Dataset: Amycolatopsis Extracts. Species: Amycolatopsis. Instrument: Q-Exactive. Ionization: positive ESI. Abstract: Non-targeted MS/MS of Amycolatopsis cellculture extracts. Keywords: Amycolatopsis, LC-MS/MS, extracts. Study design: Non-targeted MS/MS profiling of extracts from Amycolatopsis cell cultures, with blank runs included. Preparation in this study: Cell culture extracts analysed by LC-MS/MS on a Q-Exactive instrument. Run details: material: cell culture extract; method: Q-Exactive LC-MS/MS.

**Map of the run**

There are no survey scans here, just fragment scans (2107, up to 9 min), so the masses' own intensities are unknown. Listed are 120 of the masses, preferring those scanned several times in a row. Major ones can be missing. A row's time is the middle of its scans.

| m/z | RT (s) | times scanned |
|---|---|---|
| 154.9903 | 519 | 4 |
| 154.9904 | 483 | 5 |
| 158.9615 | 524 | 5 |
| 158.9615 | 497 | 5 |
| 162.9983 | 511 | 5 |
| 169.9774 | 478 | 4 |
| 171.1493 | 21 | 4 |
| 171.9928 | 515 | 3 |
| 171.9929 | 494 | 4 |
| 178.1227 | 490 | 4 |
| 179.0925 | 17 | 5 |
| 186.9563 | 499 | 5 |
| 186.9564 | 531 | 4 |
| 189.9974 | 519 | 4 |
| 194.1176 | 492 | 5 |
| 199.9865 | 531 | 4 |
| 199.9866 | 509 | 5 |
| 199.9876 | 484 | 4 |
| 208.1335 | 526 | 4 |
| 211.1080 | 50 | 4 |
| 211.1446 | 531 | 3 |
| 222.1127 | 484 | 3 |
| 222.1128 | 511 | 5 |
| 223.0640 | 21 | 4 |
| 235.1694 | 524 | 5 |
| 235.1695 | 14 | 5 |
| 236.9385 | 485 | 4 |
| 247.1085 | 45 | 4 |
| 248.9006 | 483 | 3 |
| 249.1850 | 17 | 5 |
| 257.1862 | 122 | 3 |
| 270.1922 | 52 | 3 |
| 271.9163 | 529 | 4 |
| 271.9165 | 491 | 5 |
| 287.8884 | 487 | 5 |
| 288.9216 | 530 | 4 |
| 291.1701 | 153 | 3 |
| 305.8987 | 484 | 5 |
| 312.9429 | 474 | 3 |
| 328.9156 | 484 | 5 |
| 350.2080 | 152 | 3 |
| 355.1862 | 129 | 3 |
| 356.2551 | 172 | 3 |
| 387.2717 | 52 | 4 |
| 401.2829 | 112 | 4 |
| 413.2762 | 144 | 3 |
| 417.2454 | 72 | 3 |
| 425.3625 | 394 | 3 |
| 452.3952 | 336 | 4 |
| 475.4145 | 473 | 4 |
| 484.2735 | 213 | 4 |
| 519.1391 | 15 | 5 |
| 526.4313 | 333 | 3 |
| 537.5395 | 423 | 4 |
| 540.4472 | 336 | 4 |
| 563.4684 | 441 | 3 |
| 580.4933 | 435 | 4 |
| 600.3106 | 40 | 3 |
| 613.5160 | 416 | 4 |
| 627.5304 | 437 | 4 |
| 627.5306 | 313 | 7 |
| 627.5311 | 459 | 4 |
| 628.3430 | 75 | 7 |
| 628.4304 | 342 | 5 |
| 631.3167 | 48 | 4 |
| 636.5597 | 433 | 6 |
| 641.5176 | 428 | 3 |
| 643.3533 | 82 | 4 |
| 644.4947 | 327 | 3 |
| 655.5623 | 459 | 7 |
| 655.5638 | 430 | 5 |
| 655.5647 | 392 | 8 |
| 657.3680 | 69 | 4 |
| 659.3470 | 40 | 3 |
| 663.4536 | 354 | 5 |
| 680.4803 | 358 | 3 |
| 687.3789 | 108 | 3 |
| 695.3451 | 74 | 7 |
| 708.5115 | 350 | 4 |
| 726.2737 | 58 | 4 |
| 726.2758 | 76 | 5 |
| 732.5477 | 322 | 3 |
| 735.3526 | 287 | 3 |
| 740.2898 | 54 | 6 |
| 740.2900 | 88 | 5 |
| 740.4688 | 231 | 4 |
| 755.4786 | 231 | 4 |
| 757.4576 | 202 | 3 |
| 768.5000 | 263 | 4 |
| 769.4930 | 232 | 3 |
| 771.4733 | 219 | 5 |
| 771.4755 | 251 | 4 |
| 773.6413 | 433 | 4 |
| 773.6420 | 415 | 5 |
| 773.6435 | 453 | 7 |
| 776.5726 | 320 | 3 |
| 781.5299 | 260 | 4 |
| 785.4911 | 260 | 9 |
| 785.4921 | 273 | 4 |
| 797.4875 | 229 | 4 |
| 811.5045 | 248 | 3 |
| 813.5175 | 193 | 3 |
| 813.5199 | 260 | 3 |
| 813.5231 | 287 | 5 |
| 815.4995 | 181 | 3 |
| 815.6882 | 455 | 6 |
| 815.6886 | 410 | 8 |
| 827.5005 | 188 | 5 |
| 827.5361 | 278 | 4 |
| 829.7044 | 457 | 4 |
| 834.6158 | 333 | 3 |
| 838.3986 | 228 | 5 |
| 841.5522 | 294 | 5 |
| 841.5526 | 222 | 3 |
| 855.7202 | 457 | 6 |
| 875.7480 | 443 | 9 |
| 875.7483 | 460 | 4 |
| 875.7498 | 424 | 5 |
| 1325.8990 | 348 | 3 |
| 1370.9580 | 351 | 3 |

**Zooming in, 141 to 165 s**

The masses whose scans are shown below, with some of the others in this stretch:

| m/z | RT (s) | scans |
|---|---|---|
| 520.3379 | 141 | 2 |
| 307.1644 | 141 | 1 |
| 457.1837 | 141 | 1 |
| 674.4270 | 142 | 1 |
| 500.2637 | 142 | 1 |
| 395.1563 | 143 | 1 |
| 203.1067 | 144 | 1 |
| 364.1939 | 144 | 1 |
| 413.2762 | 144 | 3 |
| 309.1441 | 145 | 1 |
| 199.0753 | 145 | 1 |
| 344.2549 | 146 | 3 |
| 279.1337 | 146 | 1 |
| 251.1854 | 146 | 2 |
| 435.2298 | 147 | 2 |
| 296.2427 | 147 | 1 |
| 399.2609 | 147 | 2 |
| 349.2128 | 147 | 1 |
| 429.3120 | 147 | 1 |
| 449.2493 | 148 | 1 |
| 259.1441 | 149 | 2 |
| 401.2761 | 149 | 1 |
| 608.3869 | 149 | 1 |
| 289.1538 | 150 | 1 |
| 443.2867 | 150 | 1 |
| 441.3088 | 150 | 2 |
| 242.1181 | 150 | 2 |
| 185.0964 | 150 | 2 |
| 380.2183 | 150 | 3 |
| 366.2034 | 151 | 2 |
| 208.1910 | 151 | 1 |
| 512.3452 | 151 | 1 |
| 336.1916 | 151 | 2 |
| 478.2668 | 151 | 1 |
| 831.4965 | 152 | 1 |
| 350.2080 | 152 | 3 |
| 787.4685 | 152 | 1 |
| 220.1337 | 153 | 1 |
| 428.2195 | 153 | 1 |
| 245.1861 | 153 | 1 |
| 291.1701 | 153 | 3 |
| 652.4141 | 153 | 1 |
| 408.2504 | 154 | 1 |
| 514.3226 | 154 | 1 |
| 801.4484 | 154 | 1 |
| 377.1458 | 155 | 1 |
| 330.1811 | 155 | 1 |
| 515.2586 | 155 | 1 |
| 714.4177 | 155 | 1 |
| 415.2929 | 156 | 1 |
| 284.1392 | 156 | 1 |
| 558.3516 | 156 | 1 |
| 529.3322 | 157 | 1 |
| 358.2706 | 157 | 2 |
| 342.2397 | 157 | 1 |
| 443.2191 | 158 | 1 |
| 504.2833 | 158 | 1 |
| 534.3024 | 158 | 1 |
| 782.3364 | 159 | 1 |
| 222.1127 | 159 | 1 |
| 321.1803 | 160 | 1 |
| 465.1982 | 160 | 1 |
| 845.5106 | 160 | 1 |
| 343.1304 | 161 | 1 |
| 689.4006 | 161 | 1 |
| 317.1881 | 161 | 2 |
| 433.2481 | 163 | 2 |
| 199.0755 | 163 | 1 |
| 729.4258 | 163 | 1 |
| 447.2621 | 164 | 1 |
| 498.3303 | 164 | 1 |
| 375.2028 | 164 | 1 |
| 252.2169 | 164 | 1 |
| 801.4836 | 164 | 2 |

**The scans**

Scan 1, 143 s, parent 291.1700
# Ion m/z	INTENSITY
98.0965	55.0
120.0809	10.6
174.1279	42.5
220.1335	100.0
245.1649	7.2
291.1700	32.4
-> Composition C16H23N2O3+; not identified further. Likely class: Carboxylic acids and derivatives.
Fragment ions: 98.0965 C6H12N+ | 120.0809 C8H10N+ | 174.1279 C12H16N+ | 220.1335 C13H18NO2+ | 245.1649 C15H21N2O+ | 291.1700 precursor

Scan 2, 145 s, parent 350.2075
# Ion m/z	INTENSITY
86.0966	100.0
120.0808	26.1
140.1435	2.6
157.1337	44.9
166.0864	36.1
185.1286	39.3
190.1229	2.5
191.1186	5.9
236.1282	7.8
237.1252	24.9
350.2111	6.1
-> [M+H]+ of C18H27N3O4; probably Ile-Ala-Phe, CCC(C)C(N)C(=O)NC(C)C(=O)NC(Cc1ccccc1)C(=O)O or a near isomer. Likely class: Polypeptides.
Fragment ions: 86.0966 C5H12N+ | 120.0808 C8H10N+ | 157.1337 C8H17N2O+ | 166.0864 C9H12NO2+ | 185.1286 C9H17N2O2+ | 191.1186 C11H15N2O+ | 236.1282 C13H18NO3+ | 237.1252 C15H15N3+• | 350.2111 precursor

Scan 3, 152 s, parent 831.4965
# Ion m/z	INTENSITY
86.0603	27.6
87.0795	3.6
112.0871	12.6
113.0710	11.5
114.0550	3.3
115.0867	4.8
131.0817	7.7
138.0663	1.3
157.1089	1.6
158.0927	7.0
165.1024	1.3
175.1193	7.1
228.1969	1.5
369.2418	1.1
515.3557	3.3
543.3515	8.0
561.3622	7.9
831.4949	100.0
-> Low-mass fragments fit 115.0867 C5H11N2O+, 114.0550 C5H8NO2+, 113.0710 C5H9N2O+, 86.0603 C4H8NO+.

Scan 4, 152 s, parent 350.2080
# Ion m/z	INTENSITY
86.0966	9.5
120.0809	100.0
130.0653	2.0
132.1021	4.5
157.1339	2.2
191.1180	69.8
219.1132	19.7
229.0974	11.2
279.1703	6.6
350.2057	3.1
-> Likely formula C18H27N3O4 ([M+H]+, ion C18H28N3O4+).
Possible structures for C18H27N3O4 [M+H]+ (probability): Ala-Phe-Leu, CC(C)CC(NC(=O)C(Cc1ccccc1)NC(=O)C(C)N)C(=O)O (0.16) | Ala-Phe-Ile, CCC(C)C(NC(=O)C(Cc1ccccc1)NC(=O)C(C)N)C(=O)O (0.12) | other (0.72)
Fragment ions: 86.0966 C5H12N+ | 120.0809 C8H10N+ | 132.1021 C6H14NO2+ | 191.1180 C11H15N2O+ | 219.1132 C12H15N2O2+ | 279.1703 C15H23N2O3+ | 350.2057 precursor

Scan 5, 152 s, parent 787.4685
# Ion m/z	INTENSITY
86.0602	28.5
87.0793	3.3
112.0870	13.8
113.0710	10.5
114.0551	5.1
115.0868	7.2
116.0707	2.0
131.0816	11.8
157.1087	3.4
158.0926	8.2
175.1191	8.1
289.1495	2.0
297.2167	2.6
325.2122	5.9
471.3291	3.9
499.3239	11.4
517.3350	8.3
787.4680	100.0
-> Low-mass fragments fit 131.0816 C5H11N2O2+, 116.0707 C5H10NO2+, 115.0868 C5H11N2O+, 114.0551 C5H8NO2+, 113.0710 C5H9N2O+, 86.0602 C4H8NO+.

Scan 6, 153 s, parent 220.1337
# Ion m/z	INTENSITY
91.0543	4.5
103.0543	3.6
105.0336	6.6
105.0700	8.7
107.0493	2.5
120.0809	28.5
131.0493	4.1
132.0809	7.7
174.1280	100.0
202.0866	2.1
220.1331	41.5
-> Composition C13H18NO2+; not identified further. Likely class: Carboxylic acids and derivatives.
Fragment ions: 91.0543 C7H7+ | 105.0336 C7H5O+ | 105.0700 C8H9+ | 120.0809 C8H10N+ | 131.0493 C9H7O+ | 132.0809 C9H10N+ | 174.1280 C12H16N+ | 220.1331 precursor

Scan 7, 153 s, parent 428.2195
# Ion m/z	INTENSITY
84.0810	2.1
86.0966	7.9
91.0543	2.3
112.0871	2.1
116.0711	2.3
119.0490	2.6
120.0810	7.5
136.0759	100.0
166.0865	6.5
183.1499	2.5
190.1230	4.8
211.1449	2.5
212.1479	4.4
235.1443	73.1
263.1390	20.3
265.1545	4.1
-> [M+H]+ of C23H29N3O5; a weak lead is Tyr-Val-Phe, CC(C)C(NC(=O)C(N)Cc1ccc(O)cc1)C(=O)NC(Cc1ccccc1)C(=O)O or something close to it. Likely class: Carboxylic acids and derivatives.
Fragment ions: 86.0966 C5H12N+ | 120.0810 C8H10N+ | 136.0759 C8H10NO+ | 166.0865 C9H12NO2+ | 190.1230 C12H16NO+ | 235.1443 C13H19N2O2+ | 263.1390 C14H19N2O3+ | 265.1545 C14H21N2O3+

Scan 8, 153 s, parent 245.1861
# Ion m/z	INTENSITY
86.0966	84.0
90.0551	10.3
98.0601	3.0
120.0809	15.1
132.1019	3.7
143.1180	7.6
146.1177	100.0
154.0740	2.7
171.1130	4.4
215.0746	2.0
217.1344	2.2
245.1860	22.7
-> Composition C12H25N2O3+; not identified further. Likely class: Carboxylic acids and derivatives.
Fragment ions: 86.0966 C5H12N+ | 90.0551 C3H8NO2+ | 120.0809 C8H10N+ | 143.1180 C7H15N2O+ | 146.1177 C7H16NO2+ | 171.1130 C8H15N2O2+ | 245.1860 precursor

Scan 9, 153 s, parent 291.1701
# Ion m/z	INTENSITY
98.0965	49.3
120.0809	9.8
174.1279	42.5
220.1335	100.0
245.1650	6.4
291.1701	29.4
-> Composition C16H23N2O3+; not identified further.
Fragment ions: 98.0965 C6H12N+ | 120.0809 C8H10N+ | 174.1279 C12H16N+ | 220.1335 C13H18NO2+ | 245.1650 C15H21N2O+ | 291.1701 precursor

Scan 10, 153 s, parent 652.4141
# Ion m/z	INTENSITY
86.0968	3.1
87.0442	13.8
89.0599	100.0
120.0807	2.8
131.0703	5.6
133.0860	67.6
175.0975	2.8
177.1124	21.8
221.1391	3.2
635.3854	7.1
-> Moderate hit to HO-PEG14-OH, C(COCCO)OCCOCCOCCOCCOCCOCCOCCOCCOCCOCCOCCOCCO; C28H58O15 as [M+NH4]+. The formula is firmer than the structure.
Fragment ions: 87.0442 C4H7O2+ | 89.0599 C4H9O2+ | 131.0703 C6H11O3+ | 133.0860 C6H13O3+ | 175.0975 C8H15O4+ | 177.1124 C8H17O4+ | 221.1391 C10H21O5+ | 635.3854 C28H59O15+

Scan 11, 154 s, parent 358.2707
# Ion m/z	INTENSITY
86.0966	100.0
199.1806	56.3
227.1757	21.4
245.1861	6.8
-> Likely formula C18H35N3O4 ([M+H]+, ion C18H36N3O4+).
Possible structures for C18H35N3O4 [M+H]+ (probability): Leu-leu-leu, CC(C)CC(N)C(=O)NC(CC(C)C)C(=O)NC(CC(C)C)C(=O)O (0.15) | Ile-Ile-Ile, CCC(C)C(N)C(=O)NC(C(=O)NC(C(=O)O)C(C)CC)C(C)CC (0.04) | other (0.81)
Fragment ions: 86.0966 C5H12N+ | 199.1806 C11H23N2O+ | 227.1757 C12H23N2O2+ | 245.1861 C12H25N2O3+

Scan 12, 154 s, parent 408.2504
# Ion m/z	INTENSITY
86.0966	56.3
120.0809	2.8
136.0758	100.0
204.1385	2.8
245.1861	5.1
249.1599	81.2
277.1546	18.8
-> [M+H]+ of C21H33N3O5; a weak lead is Tyr-Leu-Ile, CCC(C)C(NC(=O)C(CC(C)C)NC(=O)C(N)Cc1ccc(O)cc1)C(=O)O or something close to it.
Possible structures for C21H33N3O5 [M+H]+ (probability): Tyr-Leu-Leu, CC(C)CC(NC(=O)C(CC(C)C)NC(=O)C(N)Cc1ccc(O)cc1)C(=O)O (0.04) | Tyr-Leu-Ile, CCC(C)C(NC(=O)C(CC(C)C)NC(=O)C(N)Cc1ccc(O)cc1)C(=O)O (0.04) | Neurotensin 11-13, CCC(C)C(NC(=O)C(N)Cc1ccc(O)cc1)C(=O)NC(CC(C)C)C(=O)O (0.03) | Leu-Tyr-Ile, CCC(C)C(NC(=O)C(Cc1ccc(O)cc1)NC(=O)C(N)CC(C)C)C(=O)O (0.03) | other (0.86)
Fragment ions: 86.0966 C5H12N+ | 136.0758 C8H10NO+ | 245.1861 C12H25N2O3+ | 249.1599 C14H21N2O2+ | 277.1546 C15H21N2O3+

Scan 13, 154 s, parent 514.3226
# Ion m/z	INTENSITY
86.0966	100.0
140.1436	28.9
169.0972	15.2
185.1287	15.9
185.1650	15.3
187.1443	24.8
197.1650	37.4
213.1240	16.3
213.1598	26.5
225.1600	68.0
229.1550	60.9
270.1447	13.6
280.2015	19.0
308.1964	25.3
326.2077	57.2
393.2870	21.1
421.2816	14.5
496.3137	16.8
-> Losses from the precursor: H2O to 496.3137. Low-mass fragments fit 140.1436 C9H18N+, 86.0966 C5H12N+. Possible markers: 86.0966 (leucine or isoleucine immonium).

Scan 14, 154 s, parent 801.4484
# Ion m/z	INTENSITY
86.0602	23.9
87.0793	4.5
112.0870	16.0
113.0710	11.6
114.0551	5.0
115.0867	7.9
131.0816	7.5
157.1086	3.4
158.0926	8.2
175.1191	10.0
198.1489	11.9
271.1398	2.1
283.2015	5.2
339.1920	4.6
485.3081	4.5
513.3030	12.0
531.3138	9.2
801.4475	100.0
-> Low-mass fragments fit 131.0816 C5H11N2O2+, 115.0867 C5H11N2O+, 114.0551 C5H8NO2+, 113.0710 C5H9N2O+, 86.0602 C4H8NO+.

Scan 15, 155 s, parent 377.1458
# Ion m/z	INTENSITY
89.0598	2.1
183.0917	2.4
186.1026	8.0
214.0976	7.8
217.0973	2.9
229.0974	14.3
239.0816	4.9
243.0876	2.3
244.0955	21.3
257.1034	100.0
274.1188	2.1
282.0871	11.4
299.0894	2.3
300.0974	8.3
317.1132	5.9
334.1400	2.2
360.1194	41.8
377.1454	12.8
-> Likely Riboflavin, Cc1cc2nc3c(=O)[nH]c(=O)nc-3n(CC(O)C(O)C(O)CO)c2cc1C (C17H20N4O6, [M+H]+). Likely class: Pteridines and derivatives.
Possible structures for C17H20N4O6 [M+H]+ (probability): Riboflavin, Cc1cc2nc3c(=O)[nH]c(=O)nc-3n(CC(O)C(O)C(O)CO)c2cc1C (0.83) | other (0.17)
Fragment ions: 186.1026 C11H12N3+ | 214.0976 C12H12N3O+ | 229.0974 C13H13N2O2+ | 239.0816 C14H11N2O2+ | 282.0871 C15H12N3O3+ | 300.0974 C15H14N3O4+ | 317.1132 C16H17N2O5+ | 360.1194 C17H18N3O6+ | 377.1454 precursor

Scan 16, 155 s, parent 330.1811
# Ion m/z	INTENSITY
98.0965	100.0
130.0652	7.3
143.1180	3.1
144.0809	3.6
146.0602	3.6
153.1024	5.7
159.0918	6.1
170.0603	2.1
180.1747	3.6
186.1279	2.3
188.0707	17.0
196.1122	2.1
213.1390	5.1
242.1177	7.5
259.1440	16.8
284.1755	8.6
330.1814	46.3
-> Ion formula probably C18H24N3O3+. Another ion of the same compound would help confirm this.
Fragment ions: 98.0965 C6H12N+ | 130.0652 C9H8N+ | 153.1024 C8H13N2O+ | 159.0918 C10H11N2+ | 188.0707 C11H10NO2+ | 213.1390 C14H17N2+ | 242.1177 C15H16NO2+ | 259.1440 C15H19N2O2+ | 284.1755 C17H22N3O+ | 330.1814 precursor

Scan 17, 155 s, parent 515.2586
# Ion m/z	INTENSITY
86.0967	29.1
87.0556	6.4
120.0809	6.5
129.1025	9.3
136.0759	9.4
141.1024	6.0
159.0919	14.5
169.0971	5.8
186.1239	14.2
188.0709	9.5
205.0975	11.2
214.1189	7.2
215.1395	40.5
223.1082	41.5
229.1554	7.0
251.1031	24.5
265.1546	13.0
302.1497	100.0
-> Low-mass fragments fit 159.0919 C10H11N2+, 120.0809 C8H10N+, 87.0556 C3H7N2O+, 86.0967 C5H12N+. Possible markers: 86.0967 (leucine or isoleucine immonium).

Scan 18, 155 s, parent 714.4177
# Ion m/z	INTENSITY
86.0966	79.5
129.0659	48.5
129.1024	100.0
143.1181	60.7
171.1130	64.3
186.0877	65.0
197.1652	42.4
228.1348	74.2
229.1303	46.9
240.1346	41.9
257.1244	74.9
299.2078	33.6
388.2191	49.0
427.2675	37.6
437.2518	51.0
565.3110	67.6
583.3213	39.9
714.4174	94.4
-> Low-mass fragments fit 129.0659 C5H9N2O2+, 86.0966 C5H12N+. Possible markers: 86.0966 (leucine or isoleucine immonium). Tentative formulas, best first: C35H60N3O12+, score 0.26.

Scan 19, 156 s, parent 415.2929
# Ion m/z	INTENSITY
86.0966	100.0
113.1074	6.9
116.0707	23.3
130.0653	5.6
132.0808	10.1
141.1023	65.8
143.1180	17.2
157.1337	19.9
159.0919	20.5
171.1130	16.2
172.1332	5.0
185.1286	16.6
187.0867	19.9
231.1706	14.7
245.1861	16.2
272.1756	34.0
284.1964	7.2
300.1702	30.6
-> Likely formula C20H38N4O5 ([M+H]+, ion C20H39N4O5+).
Fragment ions: 86.0966 C5H12N+ | 113.1074 C6H13N2+ | 116.0707 C5H10NO2+ | 130.0653 C9H8N+ | 132.0808 C9H10N+ | 141.1023 C7H13N2O+ | 143.1180 C7H15N2O+ | 157.1337 C8H17N2O+ | 159.0919 C10H11N2+ | 171.1130 C8H15N2O2+ | 172.1332 C9H18NO2+ | 185.1286 C9H17N2O2+ | 187.0867 C11H11N2O+ | 231.1706 C11H23N2O3+ | 245.1861 C12H25N2O3+ | 284.1964 C14H26N3O3+

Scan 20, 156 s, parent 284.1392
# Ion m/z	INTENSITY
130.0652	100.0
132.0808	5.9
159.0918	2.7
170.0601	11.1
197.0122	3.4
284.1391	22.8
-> Neutral formula C16H17N3O2 ([M+H]+); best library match cyclo(L-Trp-L-Pro), SMILES O=C1NC(Cc2c[nH]c3ccccc23)C(=O)N2CCCC12.
Fragment ions: 130.0652 C9H8N+ indolylmethyl (quinolinium) | 132.0808 C9H10N+ | 159.0918 C10H11N2+ tryptophan immonium | 170.0601 C11H8NO+ | 284.1391 precursor

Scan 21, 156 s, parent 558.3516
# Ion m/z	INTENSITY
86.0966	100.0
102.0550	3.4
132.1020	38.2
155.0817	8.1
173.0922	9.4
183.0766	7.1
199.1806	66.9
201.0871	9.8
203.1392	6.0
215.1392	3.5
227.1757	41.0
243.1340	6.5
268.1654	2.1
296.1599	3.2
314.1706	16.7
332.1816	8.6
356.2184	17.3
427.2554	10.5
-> Likely formula C26H47N5O8 ([M+H]+, ion C26H48N5O8+).
Fragment ions: 86.0966 C5H12N+ | 132.1020 C6H14NO2+ | 155.0817 C7H11N2O2+ | 173.0922 C7H13N2O3+ | 183.0766 C8H11N2O3+ | 199.1806 C11H23N2O+ | 201.0871 C8H13N2O4+ | 203.1392 C9H19N2O3+ | 227.1757 C12H23N2O2+ | 243.1340 C11H19N2O4+ | 314.1706 C14H24N3O5+ | 332.1816 C14H26N3O6+ | 356.2184 C17H30N3O5+ | 427.2554 C20H35N4O6+

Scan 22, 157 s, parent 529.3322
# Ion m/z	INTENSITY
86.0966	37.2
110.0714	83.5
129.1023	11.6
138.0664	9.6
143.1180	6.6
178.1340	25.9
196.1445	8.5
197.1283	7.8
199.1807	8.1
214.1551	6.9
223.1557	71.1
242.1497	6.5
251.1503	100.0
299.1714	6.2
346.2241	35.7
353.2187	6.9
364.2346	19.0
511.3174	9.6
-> Ion formula probably C27H49N2O6S+. This spectrum alone may not be enough to confirm it.
Fragment ions: 86.0966 C5H12N+ | 129.1023 C6H13N2O+ | 143.1180 C7H15N2O+ | 197.1283 C10H17N2O2+ | 199.1807 C11H23N2O+ | 223.1557 C13H21NO2+• | 251.1503 C11H23O6+ | 346.2241 C17H32NO6+ | 364.2346 C20H32N2O4+• | 511.3174 C27H47N2O5S+

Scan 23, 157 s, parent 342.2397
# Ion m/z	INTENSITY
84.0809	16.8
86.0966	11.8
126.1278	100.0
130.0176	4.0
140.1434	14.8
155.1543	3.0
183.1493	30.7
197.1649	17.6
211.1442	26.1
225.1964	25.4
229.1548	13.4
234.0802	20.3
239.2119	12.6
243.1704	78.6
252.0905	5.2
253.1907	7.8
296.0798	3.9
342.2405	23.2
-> Likely formula C17H31N3O4 ([M+H]+, ion C17H32N3O4+).
Fragment ions: 84.0809 C5H10N+ | 86.0966 C5H12N+ | 126.1278 C8H16N+ | 140.1434 C9H18N+ | 183.1493 C10H19N2O+ | 197.1649 C11H21N2O+ | 211.1442 C11H19N2O2+ | 225.1964 C13H25N2O+ | 229.1548 C11H21N2O3+ | 239.2119 C14H27N2O+ | 243.1704 C12H23N2O3+ | 253.1907 C14H25N2O2+ | 342.2405 precursor

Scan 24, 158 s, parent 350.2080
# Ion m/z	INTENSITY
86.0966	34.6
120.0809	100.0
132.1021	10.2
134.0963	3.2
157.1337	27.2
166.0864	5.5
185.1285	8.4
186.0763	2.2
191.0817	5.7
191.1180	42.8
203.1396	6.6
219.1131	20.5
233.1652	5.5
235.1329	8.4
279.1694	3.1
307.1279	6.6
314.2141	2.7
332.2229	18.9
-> Likely formula C18H27N3O4 ([M+H]+, ion C18H28N3O4+).
Possible structures for C18H27N3O4 [M+H]+ (probability): Ala-Phe-Leu, CC(C)CC(NC(=O)C(Cc1ccccc1)NC(=O)C(C)N)C(=O)O (0.16) | Ala-Phe-Ile, CCC(C)C(NC(=O)C(Cc1ccccc1)NC(=O)C(C)N)C(=O)O (0.12) | other (0.72)
Fragment ions: 86.0966 C5H12N+ | 120.0809 C8H10N+ | 132.1021 C6H14NO2+ | 157.1337 C8H17N2O+ | 166.0864 C9H12NO2+ | 185.1285 C9H17N2O2+ | 191.0817 C10H11N2O2+ | 191.1180 C11H15N2O+ | 203.1396 C9H19N2O3+ | 219.1131 C12H15N2O2+ | 233.1652 C14H21N2O+ | 235.1329 C14H19O3+

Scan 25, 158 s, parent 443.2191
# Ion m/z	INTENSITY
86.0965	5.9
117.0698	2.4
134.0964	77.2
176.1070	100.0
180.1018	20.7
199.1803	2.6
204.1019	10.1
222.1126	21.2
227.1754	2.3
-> Low-mass fragments fit 134.0964 C9H12N+, 86.0965 C5H12N+. Tentative formulas, best first: C24H31N2O6+, score 0.27.

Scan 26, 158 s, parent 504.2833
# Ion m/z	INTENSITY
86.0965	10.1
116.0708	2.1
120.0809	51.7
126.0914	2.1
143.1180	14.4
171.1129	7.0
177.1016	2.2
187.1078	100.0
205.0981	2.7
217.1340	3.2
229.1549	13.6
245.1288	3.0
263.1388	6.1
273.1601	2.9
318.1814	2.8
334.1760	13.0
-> Ion formula probably C25H38N5O6+.
Fragment ions: 86.0965 C5H12N+ | 120.0809 C8H10N+ | 143.1180 C7H15N2O+ | 171.1129 C8H15N2O2+ | 187.1078 C8H15N2O3+ | 229.1549 C11H21N2O3+ | 263.1388 C14H19N2O3+ | 334.1760 C17H24N3O4+

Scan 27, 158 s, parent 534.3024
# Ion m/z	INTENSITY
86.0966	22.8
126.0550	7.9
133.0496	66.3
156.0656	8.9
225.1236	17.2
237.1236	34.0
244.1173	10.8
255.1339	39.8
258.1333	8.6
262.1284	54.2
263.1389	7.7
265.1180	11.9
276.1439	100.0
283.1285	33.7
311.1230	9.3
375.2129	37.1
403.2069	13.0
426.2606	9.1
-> Low-mass fragments fit 86.0966 C5H12N+. Possible markers: 86.0966 (leucine or isoleucine immonium).

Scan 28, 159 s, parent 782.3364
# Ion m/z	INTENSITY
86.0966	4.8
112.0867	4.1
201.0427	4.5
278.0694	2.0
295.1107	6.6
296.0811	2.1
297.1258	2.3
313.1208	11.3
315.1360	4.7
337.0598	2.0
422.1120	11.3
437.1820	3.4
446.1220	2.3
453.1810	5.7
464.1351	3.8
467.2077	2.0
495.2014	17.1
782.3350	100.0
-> Low-mass fragments fit 112.0867 C5H10N3+, 86.0966 C5H12N+. Possible markers: 86.0966 (leucine or isoleucine immonium).

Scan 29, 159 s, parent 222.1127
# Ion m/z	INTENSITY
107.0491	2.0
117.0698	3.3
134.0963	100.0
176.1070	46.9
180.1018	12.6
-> Composition C12H16NO3+; not identified further. Likely class: Carboxylic acids and derivatives.
Fragment ions: 134.0963 C9H12N+ | 176.1070 C11H14NO+ | 180.1018 C10H14NO2+

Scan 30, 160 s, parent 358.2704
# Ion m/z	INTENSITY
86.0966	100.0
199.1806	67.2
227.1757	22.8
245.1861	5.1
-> Likely formula C18H35N3O4 ([M+H]+, ion C18H36N3O4+).
Possible structures for C18H35N3O4 [M+H]+ (probability): Leu-leu-leu, CC(C)CC(N)C(=O)NC(CC(C)C)C(=O)NC(CC(C)C)C(=O)O (0.15) | Ile-Ile-Ile, CCC(C)C(N)C(=O)NC(C(=O)NC(C(=O)O)C(C)CC)C(C)CC (0.04) | other (0.81)
Fragment ions: 86.0966 C5H12N+ | 199.1806 C11H23N2O+ | 227.1757 C12H23N2O2+ | 245.1861 C12H25N2O3+

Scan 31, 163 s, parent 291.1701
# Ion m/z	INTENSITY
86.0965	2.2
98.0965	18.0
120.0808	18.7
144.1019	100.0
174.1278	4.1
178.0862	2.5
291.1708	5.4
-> Likely formula C16H22N2O3 ([M+H]+, ion C16H23N2O3+).
Possible structures for C16H24N2O4 [M+H-H2O]+ (probability): Bestatin, CC(C)CC(NC(=O)C(O)C(N)Cc1ccccc1)C(=O)O (0.11) | other (0.89)
Fragment ions: 98.0965 C6H12N+ | 120.0808 C8H10N+ | 144.1019 C7H14NO2+ | 174.1278 C12H16N+ | 291.1708 precursor

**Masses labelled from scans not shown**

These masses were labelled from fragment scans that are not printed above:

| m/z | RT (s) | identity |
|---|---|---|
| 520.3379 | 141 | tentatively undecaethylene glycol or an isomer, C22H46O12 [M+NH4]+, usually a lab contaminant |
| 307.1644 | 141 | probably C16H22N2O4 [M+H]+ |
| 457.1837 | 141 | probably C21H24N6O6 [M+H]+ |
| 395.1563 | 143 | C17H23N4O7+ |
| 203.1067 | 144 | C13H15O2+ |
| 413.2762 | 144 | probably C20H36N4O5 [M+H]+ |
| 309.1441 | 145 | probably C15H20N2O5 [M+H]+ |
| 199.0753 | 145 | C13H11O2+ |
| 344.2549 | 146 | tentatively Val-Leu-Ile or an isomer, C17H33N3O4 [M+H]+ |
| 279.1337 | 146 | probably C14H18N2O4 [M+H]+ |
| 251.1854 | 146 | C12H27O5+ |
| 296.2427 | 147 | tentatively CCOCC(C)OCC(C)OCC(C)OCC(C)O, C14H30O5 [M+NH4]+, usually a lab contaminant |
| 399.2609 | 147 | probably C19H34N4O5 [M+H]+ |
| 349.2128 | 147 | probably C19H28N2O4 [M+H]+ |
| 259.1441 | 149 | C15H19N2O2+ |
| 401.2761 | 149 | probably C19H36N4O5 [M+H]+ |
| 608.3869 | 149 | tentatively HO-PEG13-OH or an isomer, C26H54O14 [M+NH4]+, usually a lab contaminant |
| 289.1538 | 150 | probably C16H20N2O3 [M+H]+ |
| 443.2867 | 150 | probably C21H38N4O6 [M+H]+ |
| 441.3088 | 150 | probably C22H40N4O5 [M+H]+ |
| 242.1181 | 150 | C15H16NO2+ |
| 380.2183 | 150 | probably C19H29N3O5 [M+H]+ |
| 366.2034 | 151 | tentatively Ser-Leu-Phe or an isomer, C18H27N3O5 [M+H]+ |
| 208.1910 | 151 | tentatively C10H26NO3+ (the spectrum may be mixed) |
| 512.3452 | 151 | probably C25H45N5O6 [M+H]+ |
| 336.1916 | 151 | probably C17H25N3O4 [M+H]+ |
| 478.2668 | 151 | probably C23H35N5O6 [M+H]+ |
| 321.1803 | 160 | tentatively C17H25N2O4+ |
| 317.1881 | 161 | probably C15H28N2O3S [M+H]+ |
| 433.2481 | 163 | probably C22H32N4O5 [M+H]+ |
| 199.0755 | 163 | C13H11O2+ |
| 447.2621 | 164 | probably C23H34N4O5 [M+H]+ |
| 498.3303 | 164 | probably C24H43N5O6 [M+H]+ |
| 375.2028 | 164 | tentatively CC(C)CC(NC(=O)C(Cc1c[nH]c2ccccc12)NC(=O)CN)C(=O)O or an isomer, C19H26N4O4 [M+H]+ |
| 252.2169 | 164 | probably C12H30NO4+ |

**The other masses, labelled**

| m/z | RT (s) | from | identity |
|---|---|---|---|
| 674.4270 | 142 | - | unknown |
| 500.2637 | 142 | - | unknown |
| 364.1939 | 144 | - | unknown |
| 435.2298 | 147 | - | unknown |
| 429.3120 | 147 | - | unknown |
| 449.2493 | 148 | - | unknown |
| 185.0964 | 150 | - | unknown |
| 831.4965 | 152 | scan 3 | unknown |
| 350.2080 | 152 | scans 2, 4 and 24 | likely Ile-Ala-Phe or an isomer, C18H27N3O4 [M+H]+ |
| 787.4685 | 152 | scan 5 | unknown |
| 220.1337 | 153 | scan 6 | C13H18NO2+ |
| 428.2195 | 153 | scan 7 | tentatively Tyr-Val-Phe or an isomer, C23H29N3O5 [M+H]+ |
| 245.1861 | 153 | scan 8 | C12H25N2O3+ |
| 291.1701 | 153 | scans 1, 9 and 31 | probably C16H22N2O3 [M+H]+ |
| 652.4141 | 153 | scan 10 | tentatively HO-PEG14-OH or an isomer, C28H58O15 [M+NH4]+, usually a lab contaminant |
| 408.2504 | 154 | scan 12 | tentatively Tyr-Leu-Ile or an isomer, C21H33N3O5 [M+H]+ |
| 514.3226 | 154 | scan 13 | unknown |
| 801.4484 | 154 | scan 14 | unknown |
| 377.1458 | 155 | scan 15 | likely Riboflavin, C17H20N4O6 [M+H]+ |
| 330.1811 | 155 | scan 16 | tentatively C18H24N3O3+ |
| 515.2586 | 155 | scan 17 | unknown |
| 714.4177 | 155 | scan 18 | unknown |
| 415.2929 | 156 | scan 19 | probably C20H38N4O5 [M+H]+ |
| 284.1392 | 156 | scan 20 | putatively cyclo(L-Trp-L-Pro), C16H17N3O2 [M+H]+ |
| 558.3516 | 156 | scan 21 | probably C26H47N5O8 [M+H]+ |
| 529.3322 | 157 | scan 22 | tentatively C27H49N2O6S+ |
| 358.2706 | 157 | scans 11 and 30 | probably C18H35N3O4 [M+H]+ |
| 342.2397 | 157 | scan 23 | probably C17H31N3O4 [M+H]+ |
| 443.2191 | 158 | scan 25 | unknown |
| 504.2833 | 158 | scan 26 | tentatively C25H38N5O6+ |
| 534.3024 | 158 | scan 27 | unknown |
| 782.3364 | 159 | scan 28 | unknown |
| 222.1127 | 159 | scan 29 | C12H16NO3+ |
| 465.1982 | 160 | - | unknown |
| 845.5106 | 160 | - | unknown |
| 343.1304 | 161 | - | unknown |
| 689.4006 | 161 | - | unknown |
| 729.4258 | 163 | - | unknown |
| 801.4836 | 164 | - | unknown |